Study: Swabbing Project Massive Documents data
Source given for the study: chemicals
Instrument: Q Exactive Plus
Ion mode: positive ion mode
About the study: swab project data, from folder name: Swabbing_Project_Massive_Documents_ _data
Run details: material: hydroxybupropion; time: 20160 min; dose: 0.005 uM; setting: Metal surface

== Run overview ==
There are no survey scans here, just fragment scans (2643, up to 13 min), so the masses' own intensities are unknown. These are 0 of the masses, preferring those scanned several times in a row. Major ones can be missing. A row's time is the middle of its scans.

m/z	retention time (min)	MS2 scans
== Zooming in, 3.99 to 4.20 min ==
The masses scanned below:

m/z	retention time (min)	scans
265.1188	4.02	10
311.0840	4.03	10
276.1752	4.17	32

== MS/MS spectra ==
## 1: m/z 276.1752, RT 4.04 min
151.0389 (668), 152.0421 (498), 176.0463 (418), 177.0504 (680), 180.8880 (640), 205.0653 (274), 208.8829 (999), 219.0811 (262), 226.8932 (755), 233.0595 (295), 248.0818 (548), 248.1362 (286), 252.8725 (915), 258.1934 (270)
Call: Ion formula probably C20H22N+. This scan alone may not settle the call.

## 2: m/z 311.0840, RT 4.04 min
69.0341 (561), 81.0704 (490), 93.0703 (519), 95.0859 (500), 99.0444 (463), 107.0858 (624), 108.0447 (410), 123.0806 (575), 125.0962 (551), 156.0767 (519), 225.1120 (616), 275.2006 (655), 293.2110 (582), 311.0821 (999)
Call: The ion is C12H15N4O4S+. This scan alone may not settle the call. Estimated probability 0.94.
Peak formulas, by exact mass:
- 69.0341 C4H5O+
- 81.0704 C6H9+
- 93.0703 C7H9+
- 95.0859 C7H11+
- 99.0444 C5H7O2+
- 107.0858 C8H11+
- 108.0447 C6H6NO+
- 123.0806 C8H11O+
- 125.0962 C8H13O+
- 156.0767 C6H10N3O2+
- 225.1120 C10H15N3O3+•
- 311.0821 C12H15N4O4S+ precursor

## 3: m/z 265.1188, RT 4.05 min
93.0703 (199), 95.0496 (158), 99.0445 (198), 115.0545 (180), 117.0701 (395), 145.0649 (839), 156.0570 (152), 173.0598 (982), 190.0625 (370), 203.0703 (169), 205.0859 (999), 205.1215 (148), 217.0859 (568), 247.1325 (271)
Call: Ion formula probably C13H17N2O4+. Estimated probability 0.60.
Peak formulas, by exact mass:
- 93.0703 C7H9+
- 95.0496 C6H7O+
- 99.0445 C5H7O2+
- 115.0545 C9H7+
- 117.0701 C9H9+
- 145.0649 C10H9O+
- 156.0570 C11H8O+•
- 173.0598 C11H9O2+ (loss of C2H8N2O2)
- 190.0625 C11H10O3+•
- 203.0703 C12H11O3+ (loss of CH6N2O)
- 205.0859 C12H13O3+ (loss of CH4N2O)

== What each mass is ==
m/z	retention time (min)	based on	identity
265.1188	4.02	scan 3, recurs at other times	tentatively C13H17N2O4+ (perhaps background, or a peak's tail)
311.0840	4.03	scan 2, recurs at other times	probably C12H15N4O4S+ (perhaps background, or a peak's tail)
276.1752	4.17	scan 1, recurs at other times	tentatively C20H22N+ (perhaps background, or a peak's tail)